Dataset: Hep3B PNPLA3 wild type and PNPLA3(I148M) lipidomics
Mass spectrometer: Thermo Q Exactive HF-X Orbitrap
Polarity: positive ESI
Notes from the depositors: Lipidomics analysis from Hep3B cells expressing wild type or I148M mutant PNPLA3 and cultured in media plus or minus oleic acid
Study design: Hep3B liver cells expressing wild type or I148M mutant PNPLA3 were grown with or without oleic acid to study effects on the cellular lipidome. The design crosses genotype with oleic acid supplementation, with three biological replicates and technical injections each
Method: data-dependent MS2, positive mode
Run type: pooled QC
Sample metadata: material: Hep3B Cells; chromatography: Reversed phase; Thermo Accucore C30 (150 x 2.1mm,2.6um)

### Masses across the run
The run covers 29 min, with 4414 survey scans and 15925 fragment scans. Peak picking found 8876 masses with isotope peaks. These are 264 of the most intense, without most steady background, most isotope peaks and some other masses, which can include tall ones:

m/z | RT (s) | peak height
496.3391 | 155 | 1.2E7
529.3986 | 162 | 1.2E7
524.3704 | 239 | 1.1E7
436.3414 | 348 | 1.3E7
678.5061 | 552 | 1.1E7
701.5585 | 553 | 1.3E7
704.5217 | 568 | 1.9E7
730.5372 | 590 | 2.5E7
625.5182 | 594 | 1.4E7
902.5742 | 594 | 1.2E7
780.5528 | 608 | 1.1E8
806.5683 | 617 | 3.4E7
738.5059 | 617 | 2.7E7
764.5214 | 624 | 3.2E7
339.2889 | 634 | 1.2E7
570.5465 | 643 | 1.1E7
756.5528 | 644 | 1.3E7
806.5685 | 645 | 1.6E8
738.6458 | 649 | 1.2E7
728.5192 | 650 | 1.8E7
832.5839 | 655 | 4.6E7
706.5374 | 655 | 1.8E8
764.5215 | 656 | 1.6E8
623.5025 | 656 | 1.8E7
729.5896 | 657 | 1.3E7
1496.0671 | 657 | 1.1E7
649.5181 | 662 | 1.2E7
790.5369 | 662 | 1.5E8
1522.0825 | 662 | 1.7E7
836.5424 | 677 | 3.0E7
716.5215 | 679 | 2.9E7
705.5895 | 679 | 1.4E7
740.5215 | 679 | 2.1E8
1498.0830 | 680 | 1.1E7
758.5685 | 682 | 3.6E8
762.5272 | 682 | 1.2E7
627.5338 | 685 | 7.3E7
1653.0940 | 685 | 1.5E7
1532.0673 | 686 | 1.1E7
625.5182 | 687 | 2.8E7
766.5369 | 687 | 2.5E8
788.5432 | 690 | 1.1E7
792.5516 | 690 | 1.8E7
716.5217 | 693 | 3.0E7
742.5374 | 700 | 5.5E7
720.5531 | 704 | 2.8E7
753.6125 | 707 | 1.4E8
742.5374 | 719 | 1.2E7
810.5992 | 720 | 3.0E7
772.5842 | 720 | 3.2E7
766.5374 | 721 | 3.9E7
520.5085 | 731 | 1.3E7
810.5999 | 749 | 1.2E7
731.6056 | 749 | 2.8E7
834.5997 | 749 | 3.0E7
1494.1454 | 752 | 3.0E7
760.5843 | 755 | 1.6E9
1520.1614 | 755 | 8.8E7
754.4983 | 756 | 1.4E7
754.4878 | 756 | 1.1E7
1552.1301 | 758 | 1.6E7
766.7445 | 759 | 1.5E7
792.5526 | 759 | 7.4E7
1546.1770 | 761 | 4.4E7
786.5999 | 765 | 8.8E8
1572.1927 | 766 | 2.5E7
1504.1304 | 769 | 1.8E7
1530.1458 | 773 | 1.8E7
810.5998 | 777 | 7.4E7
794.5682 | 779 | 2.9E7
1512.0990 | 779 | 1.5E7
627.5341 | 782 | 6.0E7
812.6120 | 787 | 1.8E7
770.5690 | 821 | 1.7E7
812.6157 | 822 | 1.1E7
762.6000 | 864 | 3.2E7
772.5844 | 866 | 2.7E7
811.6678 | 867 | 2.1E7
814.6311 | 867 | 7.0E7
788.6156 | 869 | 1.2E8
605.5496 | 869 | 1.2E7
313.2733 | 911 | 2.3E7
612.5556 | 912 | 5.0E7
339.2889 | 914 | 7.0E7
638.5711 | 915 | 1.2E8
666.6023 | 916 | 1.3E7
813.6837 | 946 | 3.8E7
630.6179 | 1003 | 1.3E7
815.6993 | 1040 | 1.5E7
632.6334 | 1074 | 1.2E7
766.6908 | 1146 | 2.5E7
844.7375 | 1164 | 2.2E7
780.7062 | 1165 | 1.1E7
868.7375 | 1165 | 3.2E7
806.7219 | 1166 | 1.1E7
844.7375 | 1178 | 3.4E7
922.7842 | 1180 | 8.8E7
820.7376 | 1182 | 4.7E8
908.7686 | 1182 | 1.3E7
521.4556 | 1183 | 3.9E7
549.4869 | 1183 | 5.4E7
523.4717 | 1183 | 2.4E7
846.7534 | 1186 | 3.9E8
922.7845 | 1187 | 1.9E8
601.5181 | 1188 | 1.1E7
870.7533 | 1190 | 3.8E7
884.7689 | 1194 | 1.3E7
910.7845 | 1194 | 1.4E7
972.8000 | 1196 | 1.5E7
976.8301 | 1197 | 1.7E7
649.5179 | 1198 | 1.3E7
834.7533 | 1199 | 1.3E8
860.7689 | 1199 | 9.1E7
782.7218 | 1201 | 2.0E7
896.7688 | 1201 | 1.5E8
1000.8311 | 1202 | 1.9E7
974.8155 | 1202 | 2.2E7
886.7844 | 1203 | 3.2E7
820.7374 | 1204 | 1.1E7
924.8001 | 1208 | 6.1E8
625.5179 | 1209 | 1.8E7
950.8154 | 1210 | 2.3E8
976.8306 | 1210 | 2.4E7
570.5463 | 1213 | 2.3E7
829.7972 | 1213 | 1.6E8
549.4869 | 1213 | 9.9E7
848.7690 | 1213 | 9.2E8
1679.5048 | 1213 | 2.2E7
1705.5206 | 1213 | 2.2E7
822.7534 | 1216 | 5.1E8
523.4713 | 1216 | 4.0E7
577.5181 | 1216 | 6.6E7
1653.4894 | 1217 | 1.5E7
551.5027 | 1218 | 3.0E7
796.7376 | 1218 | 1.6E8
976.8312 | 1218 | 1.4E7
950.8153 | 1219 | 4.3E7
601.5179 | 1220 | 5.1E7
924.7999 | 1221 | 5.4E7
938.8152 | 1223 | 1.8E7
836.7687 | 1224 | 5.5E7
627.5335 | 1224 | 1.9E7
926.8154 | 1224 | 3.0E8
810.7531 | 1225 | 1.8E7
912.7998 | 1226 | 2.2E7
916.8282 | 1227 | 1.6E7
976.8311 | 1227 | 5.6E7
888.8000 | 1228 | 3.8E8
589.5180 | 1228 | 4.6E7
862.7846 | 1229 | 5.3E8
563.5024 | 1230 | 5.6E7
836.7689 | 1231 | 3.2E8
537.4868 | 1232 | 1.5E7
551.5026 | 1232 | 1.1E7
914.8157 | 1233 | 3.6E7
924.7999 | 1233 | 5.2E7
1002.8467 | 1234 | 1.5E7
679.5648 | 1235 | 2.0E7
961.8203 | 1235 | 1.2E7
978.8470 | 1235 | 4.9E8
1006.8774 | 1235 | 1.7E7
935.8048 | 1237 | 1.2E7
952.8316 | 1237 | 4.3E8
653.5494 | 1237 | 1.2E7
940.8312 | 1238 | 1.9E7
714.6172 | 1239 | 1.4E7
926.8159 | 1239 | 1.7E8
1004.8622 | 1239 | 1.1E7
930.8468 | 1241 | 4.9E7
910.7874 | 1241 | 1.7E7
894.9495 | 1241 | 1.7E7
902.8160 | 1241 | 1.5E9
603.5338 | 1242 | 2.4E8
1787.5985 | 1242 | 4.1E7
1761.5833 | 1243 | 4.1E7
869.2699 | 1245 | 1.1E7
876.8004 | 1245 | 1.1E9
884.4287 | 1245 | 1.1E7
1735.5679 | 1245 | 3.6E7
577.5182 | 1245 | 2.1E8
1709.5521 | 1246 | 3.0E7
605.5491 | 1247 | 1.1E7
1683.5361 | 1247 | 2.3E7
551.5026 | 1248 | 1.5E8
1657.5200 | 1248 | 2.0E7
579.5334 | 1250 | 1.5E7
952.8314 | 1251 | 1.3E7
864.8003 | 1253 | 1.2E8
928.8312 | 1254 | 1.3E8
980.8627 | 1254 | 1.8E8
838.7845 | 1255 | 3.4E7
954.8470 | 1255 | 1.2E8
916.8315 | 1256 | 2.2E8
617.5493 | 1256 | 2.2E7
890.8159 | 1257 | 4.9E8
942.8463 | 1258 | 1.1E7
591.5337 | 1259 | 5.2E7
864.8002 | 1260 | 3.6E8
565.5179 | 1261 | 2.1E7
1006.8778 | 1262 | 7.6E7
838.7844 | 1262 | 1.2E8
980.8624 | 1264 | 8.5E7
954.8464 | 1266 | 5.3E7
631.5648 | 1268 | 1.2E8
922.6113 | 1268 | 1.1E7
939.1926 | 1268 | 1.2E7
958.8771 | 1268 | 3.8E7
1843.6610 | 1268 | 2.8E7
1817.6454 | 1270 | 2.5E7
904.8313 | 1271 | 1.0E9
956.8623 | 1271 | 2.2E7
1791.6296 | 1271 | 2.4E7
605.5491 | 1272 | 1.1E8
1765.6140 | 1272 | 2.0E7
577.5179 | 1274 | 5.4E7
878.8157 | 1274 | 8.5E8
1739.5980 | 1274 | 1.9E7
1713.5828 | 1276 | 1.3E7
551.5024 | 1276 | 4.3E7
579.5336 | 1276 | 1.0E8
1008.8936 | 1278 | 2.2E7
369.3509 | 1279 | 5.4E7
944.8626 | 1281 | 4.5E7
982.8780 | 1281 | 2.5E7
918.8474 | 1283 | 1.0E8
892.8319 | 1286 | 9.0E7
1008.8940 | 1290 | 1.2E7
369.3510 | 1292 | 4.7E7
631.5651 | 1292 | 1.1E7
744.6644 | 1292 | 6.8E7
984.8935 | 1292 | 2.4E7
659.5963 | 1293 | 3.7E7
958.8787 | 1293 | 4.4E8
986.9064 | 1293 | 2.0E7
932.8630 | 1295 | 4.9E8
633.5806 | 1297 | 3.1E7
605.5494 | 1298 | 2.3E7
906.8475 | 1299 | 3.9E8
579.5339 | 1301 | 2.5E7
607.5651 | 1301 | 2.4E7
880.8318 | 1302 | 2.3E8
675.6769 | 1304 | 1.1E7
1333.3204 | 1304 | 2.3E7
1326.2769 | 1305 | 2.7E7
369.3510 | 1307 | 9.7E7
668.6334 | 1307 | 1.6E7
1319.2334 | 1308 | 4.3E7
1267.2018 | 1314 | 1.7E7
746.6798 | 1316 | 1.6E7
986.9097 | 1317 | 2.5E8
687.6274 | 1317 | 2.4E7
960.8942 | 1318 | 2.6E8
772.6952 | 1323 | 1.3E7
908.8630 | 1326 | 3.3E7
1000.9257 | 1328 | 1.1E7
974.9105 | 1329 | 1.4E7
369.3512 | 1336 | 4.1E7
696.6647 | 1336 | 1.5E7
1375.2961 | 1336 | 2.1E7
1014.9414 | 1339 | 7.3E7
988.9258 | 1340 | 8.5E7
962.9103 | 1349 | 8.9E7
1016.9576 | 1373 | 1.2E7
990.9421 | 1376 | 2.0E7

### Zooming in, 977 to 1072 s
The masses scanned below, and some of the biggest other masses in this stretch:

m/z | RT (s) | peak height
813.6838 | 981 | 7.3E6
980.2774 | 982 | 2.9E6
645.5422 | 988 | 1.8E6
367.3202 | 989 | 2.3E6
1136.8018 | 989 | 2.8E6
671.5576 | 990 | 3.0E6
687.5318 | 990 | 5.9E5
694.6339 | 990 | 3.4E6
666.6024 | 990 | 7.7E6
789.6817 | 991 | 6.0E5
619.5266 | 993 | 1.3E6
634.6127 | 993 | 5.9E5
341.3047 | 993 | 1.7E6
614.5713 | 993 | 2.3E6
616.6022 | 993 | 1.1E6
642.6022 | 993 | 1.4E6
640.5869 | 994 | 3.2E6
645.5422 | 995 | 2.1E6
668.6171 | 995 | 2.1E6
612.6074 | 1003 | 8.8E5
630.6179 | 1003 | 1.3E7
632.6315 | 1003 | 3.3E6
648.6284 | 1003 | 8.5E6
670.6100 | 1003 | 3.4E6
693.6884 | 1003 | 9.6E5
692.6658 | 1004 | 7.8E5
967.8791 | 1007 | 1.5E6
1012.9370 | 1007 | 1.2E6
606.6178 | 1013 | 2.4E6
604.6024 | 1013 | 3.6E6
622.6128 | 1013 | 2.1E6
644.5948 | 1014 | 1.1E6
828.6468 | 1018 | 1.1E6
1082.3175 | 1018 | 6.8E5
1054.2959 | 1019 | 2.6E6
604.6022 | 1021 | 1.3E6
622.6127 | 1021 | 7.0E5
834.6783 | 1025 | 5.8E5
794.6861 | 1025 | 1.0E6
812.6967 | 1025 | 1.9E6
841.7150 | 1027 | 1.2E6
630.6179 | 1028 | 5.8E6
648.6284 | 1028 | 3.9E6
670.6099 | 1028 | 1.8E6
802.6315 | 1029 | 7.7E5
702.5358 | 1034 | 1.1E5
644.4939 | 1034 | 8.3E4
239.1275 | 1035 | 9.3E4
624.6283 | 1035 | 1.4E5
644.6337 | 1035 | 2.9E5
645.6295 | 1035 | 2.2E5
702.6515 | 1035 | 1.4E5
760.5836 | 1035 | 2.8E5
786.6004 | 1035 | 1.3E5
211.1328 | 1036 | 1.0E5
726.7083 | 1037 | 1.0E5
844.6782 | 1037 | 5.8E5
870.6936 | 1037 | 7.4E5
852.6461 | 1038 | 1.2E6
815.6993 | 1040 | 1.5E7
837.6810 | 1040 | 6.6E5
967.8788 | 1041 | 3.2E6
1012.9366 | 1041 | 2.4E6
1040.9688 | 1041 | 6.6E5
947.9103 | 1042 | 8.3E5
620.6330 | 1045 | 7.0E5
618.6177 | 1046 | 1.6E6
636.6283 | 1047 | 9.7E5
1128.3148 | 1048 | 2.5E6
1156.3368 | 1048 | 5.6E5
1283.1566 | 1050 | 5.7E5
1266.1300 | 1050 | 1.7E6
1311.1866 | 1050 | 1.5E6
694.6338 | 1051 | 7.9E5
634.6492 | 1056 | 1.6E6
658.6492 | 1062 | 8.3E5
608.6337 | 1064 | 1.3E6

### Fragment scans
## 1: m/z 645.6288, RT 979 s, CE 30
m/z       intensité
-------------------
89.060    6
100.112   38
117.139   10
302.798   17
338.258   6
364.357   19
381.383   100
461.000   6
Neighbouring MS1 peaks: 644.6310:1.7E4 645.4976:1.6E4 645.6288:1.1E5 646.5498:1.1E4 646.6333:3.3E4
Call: Composition C42H81N2O2+; not identified further.

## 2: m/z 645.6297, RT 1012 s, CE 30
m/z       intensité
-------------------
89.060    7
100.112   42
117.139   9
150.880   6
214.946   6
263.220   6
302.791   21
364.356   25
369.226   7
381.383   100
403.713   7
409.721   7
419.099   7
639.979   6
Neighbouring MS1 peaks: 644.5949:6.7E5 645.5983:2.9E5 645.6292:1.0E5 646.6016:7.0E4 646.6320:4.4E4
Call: No annotation. The spectrum may be mixed.

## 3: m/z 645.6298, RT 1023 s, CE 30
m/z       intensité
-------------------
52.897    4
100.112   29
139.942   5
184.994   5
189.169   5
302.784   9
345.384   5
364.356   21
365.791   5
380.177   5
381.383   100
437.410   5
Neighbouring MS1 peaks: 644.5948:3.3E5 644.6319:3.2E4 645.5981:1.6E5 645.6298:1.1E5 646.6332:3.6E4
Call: Composition C42H81N2O2+; not identified further. The spectrum may be mixed.

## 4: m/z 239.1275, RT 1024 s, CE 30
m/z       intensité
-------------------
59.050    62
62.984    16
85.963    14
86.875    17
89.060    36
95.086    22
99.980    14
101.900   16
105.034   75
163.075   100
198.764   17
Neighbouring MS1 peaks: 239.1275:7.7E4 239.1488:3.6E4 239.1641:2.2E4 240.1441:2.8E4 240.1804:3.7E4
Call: C13H19O4+; most likely C13H18O4 as [M+H]+. No structure assigned.
Candidates for C13H18O4 [M+H]+, with the chance of each: 14% 2-[2-(2-methoxyethoxy)ethoxy]-1-phenylethanone, COCCOCCOCC(=O)c1ccccc1; 9% 1-(2-hydroxypropoxy)propan-2-yl benzoate, CC(O)COCC(C)OC(=O)c1ccccc1; 77% something else
Assigned peaks: m/z 59.050 C3H7O+; m/z 89.060 C4H9O2+; m/z 95.086 C7H11+; m/z 99.980 C3O4+•; m/z 105.034 C7H5O+; m/z 163.075 C10H11O2+ loss of C3H8O2

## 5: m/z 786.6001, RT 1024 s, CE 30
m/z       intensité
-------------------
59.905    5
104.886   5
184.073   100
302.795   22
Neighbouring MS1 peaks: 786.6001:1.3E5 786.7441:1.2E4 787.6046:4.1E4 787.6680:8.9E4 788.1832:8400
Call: Composition C44H85NO8P+; not identified further. Class: Glycerophospholipids.
Assigned peaks: m/z 184.073 C5H15NO4P+

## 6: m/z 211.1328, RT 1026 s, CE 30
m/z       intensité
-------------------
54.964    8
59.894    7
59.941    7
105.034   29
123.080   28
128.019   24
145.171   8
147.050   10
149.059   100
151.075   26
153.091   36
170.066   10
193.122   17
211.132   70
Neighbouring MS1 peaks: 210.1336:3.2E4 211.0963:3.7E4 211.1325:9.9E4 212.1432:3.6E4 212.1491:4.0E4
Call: C12H19O3+; most likely C12H18O3 as [M+H]+. No structure assigned.
Assigned peaks: m/z 105.034 C7H5O+; m/z 123.080 C8H11O+ loss of C4H8O2; m/z 149.059 C9H9O2+; m/z 151.075 C9H11O2+ loss of C3H8O; m/z 153.091 C9H13O2+ loss of C3H6O; m/z 193.122 C12H17O2+ loss of H2O; m/z 211.132 C12H19O3+ precursor

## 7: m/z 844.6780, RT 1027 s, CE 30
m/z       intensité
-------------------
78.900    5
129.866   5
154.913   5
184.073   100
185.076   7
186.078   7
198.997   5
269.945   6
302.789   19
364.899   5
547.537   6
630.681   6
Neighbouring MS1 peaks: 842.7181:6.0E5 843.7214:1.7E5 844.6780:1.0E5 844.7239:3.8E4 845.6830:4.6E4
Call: [M+H]+ of PC 40:1, C48H94NO8P (rule-based lipid annotation).
Assigned peaks: m/z 184.073 C5H15NO4P+

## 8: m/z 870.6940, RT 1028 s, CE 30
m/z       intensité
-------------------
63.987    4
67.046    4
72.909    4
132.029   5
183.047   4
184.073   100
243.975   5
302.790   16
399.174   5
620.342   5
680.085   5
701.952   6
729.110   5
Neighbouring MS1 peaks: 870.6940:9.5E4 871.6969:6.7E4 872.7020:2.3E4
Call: Fragments are those of a phosphatidylcholine. Mass fits PC 42:2, C50H96NO8P, as [M+H]+.
Assigned peaks: m/z 132.029 C4H6NO4+; m/z 184.073 C5H15NO4P+

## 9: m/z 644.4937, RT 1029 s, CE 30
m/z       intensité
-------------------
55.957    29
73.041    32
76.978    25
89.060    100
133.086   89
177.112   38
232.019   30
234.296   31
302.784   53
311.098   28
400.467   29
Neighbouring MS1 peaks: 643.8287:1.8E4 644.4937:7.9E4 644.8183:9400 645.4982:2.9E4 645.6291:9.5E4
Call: [M+NH4]+ of C32H66O11; a weak lead is CCCCCCCCCCCCOCCOCCOCCOCCOCCOCCOCCOCCOCCOCCO or something close to it.

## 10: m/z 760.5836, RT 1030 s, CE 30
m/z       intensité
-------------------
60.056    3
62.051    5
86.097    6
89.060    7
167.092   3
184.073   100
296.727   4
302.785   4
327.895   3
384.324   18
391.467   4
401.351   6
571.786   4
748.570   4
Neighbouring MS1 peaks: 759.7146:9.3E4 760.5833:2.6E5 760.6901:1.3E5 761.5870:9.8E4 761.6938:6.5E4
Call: Level 3: PC 34:1 | C42H82NO8P | [M+H]+. Only the total of carbons and double bonds is known.
Assigned peaks: m/z 86.097 C5H12N+; m/z 184.073 C5H15NO4P+

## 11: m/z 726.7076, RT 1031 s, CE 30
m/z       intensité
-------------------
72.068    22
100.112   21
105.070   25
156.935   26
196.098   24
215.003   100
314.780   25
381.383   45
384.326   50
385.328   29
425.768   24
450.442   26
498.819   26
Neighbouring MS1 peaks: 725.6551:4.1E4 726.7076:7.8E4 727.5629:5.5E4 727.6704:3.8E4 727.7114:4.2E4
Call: Unassigned.

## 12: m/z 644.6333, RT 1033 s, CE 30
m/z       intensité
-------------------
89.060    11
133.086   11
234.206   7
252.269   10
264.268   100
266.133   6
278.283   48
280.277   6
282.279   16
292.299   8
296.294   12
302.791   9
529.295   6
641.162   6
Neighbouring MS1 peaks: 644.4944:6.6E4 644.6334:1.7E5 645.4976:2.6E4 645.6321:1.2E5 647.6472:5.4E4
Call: ceramide; Cer 18:1;O2/25:1; C43H83NO3; [M+H-H2O]+.
Assigned peaks: m/z 252.269 C17H34N+; m/z 282.279 C18H36NO+

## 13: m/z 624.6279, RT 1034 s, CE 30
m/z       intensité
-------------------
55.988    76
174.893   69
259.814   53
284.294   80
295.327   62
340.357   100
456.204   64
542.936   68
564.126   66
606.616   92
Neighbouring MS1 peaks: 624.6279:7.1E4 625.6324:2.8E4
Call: Tentative composition C40H82NO3+. Some main peaks are unassigned, so the spectrum may be mixed.

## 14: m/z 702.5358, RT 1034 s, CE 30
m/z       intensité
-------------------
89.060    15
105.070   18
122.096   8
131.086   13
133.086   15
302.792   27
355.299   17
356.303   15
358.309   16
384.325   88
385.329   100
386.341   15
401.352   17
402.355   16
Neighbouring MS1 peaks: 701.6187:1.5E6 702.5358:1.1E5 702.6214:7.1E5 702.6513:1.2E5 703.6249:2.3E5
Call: Tentative composition C35H76NO12+. The call may need more than this one scan. The spectrum may be mixed.

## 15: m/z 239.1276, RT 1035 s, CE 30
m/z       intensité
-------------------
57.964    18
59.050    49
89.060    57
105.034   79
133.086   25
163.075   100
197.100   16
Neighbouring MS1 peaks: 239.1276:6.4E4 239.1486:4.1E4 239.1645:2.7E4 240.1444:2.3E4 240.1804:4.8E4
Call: C13H19O4+; most likely C13H18O4 as [M+H]+. No structure assigned.
Candidates for C13H18O4 [M+H]+, with the chance of each: 14% 2-[2-(2-methoxyethoxy)ethoxy]-1-phenylethanone, COCCOCCOCC(=O)c1ccccc1; 9% 1-(2-hydroxypropoxy)propan-2-yl benzoate, CC(O)COCC(C)OC(=O)c1ccccc1; 77% something else
Assigned peaks: m/z 59.050 C3H7O+; m/z 89.060 C4H9O2+; m/z 105.034 C7H5O+; m/z 133.086 C6H13O3+; m/z 163.075 C10H11O2+ loss of C3H8O2

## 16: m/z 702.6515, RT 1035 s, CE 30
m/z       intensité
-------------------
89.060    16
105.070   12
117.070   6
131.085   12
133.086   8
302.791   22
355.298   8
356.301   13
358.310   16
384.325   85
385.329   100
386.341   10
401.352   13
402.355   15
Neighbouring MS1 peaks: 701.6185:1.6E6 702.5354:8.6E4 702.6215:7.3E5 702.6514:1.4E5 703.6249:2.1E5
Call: Unknown. The spectrum may be mixed.

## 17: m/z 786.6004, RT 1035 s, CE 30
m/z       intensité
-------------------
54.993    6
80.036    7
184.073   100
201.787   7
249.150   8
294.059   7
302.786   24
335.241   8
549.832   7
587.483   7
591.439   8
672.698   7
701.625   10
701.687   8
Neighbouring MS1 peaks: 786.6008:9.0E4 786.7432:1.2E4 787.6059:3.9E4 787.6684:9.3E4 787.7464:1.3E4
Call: Lipid: PC 36:2 (C44H84NO8P, [M+H]+).
Assigned peaks: m/z 184.073 C5H15NO4P+; m/z 249.150 C15H21O3+; m/z 587.483 C34H68O5P+; m/z 591.439 C32H64O7P+

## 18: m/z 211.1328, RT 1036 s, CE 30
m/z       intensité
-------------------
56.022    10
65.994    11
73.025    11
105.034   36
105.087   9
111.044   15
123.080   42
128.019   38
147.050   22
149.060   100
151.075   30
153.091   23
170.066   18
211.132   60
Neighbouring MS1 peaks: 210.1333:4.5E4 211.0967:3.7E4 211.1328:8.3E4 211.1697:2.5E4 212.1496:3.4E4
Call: Tentative composition C12H19O3+. The call may need more than this one scan.
Assigned peaks: m/z 105.034 C7H5O+; m/z 111.044 C6H7O2+; m/z 123.080 C8H11O+ loss of C4H8O2; m/z 149.060 C9H9O2+; m/z 151.075 C9H11O2+ loss of C3H8O; m/z 153.091 C9H13O2+ loss of C3H6O; m/z 211.132 C12H19O3+ precursor

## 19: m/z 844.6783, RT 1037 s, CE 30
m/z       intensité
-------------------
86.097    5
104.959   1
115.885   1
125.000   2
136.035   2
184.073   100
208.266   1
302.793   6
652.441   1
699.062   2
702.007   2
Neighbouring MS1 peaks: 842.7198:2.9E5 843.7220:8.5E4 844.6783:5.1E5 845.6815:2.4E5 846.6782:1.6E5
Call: PC 40:1, C48H94NO8P, [M+H]+; phosphatidylcholine by its class-specific fragments.
Assigned peaks: m/z 86.097 C5H12N+; m/z 184.073 C5H15NO4P+

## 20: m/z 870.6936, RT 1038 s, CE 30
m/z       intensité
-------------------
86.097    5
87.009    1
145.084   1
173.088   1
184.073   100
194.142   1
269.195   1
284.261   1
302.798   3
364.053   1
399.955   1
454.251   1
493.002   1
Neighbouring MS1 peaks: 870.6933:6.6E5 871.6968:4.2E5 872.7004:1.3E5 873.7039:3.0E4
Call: phosphatidylcholine; PC 42:2; C50H96NO8P; [M+H]+.
Assigned peaks: m/z 86.097 C5H12N+; m/z 184.073 C5H15NO4P+

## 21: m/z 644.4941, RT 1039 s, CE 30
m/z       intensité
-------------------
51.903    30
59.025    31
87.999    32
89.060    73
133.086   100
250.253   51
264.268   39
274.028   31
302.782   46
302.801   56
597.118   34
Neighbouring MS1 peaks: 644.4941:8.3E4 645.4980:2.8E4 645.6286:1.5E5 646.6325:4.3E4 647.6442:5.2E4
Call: Tentative composition C32H70NO11+.

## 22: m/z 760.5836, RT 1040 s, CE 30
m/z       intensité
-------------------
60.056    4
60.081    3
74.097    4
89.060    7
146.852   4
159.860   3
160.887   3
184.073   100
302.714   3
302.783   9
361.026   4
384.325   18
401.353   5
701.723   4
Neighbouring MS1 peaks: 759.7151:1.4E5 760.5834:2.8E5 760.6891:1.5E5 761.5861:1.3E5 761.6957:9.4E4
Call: [M+H]+ of PC 34:1, C42H82NO8P (rule-based lipid annotation).
Assigned peaks: m/z 74.097 C4H12N+; m/z 184.073 C5H15NO4P+

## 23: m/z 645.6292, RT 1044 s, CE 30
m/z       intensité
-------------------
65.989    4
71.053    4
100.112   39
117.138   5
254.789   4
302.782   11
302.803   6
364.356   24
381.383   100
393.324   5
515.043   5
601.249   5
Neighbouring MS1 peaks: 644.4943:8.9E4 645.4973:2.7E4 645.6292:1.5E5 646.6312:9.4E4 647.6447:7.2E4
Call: Not annotated.

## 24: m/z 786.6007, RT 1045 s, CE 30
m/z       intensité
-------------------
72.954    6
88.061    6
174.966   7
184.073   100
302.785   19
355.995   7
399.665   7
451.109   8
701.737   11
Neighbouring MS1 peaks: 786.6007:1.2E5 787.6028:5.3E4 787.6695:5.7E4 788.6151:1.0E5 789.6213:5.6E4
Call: PC 36:2, C44H84NO8P, [M+H]+; phosphatidylcholine by its class-specific fragments.
Assigned peaks: m/z 184.073 C5H15NO4P+

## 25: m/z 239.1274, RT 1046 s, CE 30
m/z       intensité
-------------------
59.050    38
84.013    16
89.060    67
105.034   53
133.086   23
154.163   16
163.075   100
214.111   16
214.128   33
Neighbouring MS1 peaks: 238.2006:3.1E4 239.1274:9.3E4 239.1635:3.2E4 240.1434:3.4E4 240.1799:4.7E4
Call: C13H19O4+; most likely C13H18O4 as [M+H]+. No structure assigned.
Candidates for C13H18O4 [M+H]+, with the chance of each: 14% 2-[2-(2-methoxyethoxy)ethoxy]-1-phenylethanone, COCCOCCOCC(=O)c1ccccc1; 9% 1-(2-hydroxypropoxy)propan-2-yl benzoate, CC(O)COCC(C)OC(=O)c1ccccc1; 77% something else
Assigned peaks: m/z 59.050 C3H7O+; m/z 89.060 C4H9O2+; m/z 105.034 C7H5O+; m/z 133.086 C6H13O3+; m/z 163.075 C10H11O2+ loss of C3H8O2

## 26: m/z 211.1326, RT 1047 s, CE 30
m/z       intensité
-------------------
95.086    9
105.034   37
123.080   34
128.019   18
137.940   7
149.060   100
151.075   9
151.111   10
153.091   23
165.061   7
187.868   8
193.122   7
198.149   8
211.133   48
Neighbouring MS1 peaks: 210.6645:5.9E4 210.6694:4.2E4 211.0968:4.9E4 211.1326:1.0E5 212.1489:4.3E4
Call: C12H19O3+; most likely C12H18O3 as [M+H]+. No structure assigned. The spectrum may be mixed.
Assigned peaks: m/z 95.086 C7H11+; m/z 105.034 C7H5O+; m/z 123.080 C8H11O+ loss of C4H8O2; m/z 149.060 C9H9O2+; m/z 151.075 C9H11O2+ loss of C3H8O; m/z 151.111 C10H15O+ loss of C2H4O2; m/z 153.091 C9H13O2+ loss of C3H6O; m/z 211.133 C12H19O3+ precursor

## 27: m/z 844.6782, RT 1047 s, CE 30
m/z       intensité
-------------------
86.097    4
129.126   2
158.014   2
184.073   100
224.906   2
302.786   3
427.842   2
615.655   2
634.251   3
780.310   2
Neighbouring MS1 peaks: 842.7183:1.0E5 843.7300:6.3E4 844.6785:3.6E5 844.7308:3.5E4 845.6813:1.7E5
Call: PC 40:1, C48H94NO8P, [M+H]+; phosphatidylcholine by its class-specific fragments.
Assigned peaks: m/z 184.073 C5H15NO4P+

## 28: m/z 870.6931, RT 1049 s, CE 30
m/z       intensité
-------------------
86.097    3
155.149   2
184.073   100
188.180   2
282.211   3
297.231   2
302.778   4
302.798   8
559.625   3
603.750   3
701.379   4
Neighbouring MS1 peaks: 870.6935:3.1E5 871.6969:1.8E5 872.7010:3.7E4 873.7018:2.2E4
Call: Lipid: PC 42:2 (C50H96NO8P, [M+H]+).
Assigned peaks: m/z 184.073 C5H15NO4P+

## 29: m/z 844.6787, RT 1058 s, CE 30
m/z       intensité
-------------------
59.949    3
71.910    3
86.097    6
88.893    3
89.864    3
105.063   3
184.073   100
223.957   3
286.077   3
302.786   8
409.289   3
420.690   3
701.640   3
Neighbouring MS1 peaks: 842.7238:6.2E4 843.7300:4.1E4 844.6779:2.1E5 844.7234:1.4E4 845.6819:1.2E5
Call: [M+H]+ of PC 40:1, C48H94NO8P (rule-based lipid annotation).
Assigned peaks: m/z 86.097 C5H12N+; m/z 184.073 C5H15NO4P+

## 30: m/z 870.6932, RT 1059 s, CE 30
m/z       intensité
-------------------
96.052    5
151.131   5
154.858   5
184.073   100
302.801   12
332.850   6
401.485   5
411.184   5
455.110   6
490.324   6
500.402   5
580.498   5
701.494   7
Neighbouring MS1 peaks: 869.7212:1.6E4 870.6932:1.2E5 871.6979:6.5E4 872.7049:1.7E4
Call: phosphatidylcholine; PC 42:2; C50H96NO8P; [M+H]+.
Assigned peaks: m/z 184.073 C5H15NO4P+

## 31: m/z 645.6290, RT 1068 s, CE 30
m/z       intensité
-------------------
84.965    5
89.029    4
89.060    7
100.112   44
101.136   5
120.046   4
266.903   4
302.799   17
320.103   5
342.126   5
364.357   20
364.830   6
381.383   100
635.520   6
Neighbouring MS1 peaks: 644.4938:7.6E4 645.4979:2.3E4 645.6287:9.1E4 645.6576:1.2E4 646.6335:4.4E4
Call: No confident match or formula.

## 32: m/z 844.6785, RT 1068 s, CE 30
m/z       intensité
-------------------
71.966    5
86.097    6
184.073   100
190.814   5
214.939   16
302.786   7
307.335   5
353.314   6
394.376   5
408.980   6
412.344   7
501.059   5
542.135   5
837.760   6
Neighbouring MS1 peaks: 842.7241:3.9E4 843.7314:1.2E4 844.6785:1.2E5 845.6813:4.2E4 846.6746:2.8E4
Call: [M+H]+ of PC 40:1, C48H94NO8P (rule-based lipid annotation).
Assigned peaks: m/z 86.097 C5H12N+; m/z 184.073 C5H15NO4P+

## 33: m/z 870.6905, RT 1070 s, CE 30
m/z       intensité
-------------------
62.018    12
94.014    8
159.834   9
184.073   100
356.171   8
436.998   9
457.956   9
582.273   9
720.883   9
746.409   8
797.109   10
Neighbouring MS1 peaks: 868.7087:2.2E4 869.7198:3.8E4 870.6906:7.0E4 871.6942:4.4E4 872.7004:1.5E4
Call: Lipid: PC 42:2 (C50H96NO8P, [M+H]+).
Assigned peaks: m/z 94.014 CH4NO4+; m/z 184.073 C5H15NO4P+

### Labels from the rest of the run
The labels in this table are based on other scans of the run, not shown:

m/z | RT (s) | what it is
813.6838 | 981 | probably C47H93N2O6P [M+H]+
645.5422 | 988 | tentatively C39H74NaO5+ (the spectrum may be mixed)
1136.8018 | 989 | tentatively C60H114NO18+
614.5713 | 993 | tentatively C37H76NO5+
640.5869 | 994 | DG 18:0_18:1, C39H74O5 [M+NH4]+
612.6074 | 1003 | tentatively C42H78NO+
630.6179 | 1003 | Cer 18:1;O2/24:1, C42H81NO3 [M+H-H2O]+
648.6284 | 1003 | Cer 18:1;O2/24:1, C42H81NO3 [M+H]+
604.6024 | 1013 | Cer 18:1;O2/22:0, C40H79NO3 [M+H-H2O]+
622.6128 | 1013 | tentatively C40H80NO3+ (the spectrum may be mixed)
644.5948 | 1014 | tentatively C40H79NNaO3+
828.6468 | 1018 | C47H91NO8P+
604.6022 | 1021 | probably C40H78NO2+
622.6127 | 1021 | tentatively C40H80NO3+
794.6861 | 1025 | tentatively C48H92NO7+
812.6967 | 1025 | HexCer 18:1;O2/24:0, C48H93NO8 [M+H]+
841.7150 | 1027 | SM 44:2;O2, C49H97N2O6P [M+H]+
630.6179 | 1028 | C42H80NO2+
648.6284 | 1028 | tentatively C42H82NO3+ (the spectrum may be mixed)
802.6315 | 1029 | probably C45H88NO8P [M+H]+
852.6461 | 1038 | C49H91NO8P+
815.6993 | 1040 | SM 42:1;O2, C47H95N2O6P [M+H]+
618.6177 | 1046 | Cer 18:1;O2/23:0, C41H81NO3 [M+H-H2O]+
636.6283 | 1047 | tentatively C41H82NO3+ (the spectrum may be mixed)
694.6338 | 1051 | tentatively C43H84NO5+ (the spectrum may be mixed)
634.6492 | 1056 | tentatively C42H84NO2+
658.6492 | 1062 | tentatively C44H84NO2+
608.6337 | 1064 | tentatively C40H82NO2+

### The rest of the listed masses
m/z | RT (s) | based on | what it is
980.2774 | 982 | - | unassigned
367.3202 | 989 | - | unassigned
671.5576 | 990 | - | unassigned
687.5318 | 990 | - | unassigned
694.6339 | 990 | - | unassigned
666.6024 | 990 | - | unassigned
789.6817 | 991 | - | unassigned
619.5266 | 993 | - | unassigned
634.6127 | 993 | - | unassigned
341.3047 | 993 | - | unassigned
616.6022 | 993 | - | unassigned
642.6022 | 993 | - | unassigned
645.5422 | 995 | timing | probably [M+Na]+ of the molecule that gives 640.5869 (DG 18:0_18:1)
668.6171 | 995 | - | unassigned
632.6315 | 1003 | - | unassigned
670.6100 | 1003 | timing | probably [M+Na]+ of the molecule that gives 648.6284 (Cer 18:1;O2/24:1)
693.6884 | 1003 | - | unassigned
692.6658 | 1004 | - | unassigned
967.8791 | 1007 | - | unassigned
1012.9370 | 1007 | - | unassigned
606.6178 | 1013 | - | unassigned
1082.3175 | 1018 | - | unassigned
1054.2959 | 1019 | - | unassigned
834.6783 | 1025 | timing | probably [M+Na]+ of the molecule that gives 812.6967 (HexCer 18:1;O2/24:0)
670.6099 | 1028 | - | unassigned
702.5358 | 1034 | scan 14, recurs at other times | tentatively C35H76NO12+ (the spectrum may be mixed) (perhaps background, or a peak's tail)
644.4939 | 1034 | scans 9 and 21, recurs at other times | tentatively CCCCCCCCCCCCOCCOCCOCCOCCOCCOCCOCCOCCOCCOCCO or an isomer, C32H66O11 [M+NH4]+, usually a lab contaminant (perhaps background, or a peak's tail)
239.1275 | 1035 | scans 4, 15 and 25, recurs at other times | probably C13H18O4 [M+H]+ (perhaps background, or a peak's tail)
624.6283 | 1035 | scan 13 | tentatively C40H82NO3+ (the spectrum may be mixed)
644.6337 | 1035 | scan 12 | Cer 18:1;O2/25:1, C43H83NO3 [M+H-H2O]+
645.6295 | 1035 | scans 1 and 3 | probably C42H81N2O2+
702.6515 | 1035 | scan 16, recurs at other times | unassigned (perhaps background, or a peak's tail)
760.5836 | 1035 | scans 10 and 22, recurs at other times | PC 34:1, C42H82NO8P [M+H]+ (perhaps background, or a peak's tail)
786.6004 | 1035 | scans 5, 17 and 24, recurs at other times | PC 36:2, C44H84NO8P [M+H]+ (perhaps background, or a peak's tail)
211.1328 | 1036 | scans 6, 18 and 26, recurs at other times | probably C12H18O3 [M+H]+ (perhaps background, or a peak's tail)
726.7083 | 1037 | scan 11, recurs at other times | unassigned (perhaps background, or a peak's tail)
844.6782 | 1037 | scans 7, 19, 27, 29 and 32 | PC 40:1, C48H94NO8P [M+H]+
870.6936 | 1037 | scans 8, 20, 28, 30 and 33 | PC 42:2, C50H96NO8P [M+H]+
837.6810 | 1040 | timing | probably [M+Na]+ of the molecule that gives 815.6993 (SM 42:1;O2)
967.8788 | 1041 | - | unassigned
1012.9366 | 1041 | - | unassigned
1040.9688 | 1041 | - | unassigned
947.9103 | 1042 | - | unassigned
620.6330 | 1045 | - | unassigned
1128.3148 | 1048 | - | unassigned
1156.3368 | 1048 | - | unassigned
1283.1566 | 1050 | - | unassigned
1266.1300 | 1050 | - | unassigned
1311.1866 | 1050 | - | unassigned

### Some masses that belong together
- At 994 s, 2 masses probably come from one molecule, DG 18:0_18:1 (C39H74O5): 640.5869 [M+NH4]+ and 645.5422 [M+Na]+.
- At 1003 s, 2 masses probably come from one molecule, Cer 18:1;O2/24:1 (C42H81NO3): 648.6284 [M+H]+ and 670.6100 [M+Na]+.
- At 1025 s, 2 masses probably come from one molecule, HexCer 18:1;O2/24:0 (C48H93NO8): 812.6967 [M+H]+ and 834.6783 [M+Na]+.
- At 1040 s, 2 masses probably come from one molecule, SM 42:1;O2 (C47H95N2O6P): 815.6993 [M+H]+ and 837.6810 [M+Na]+.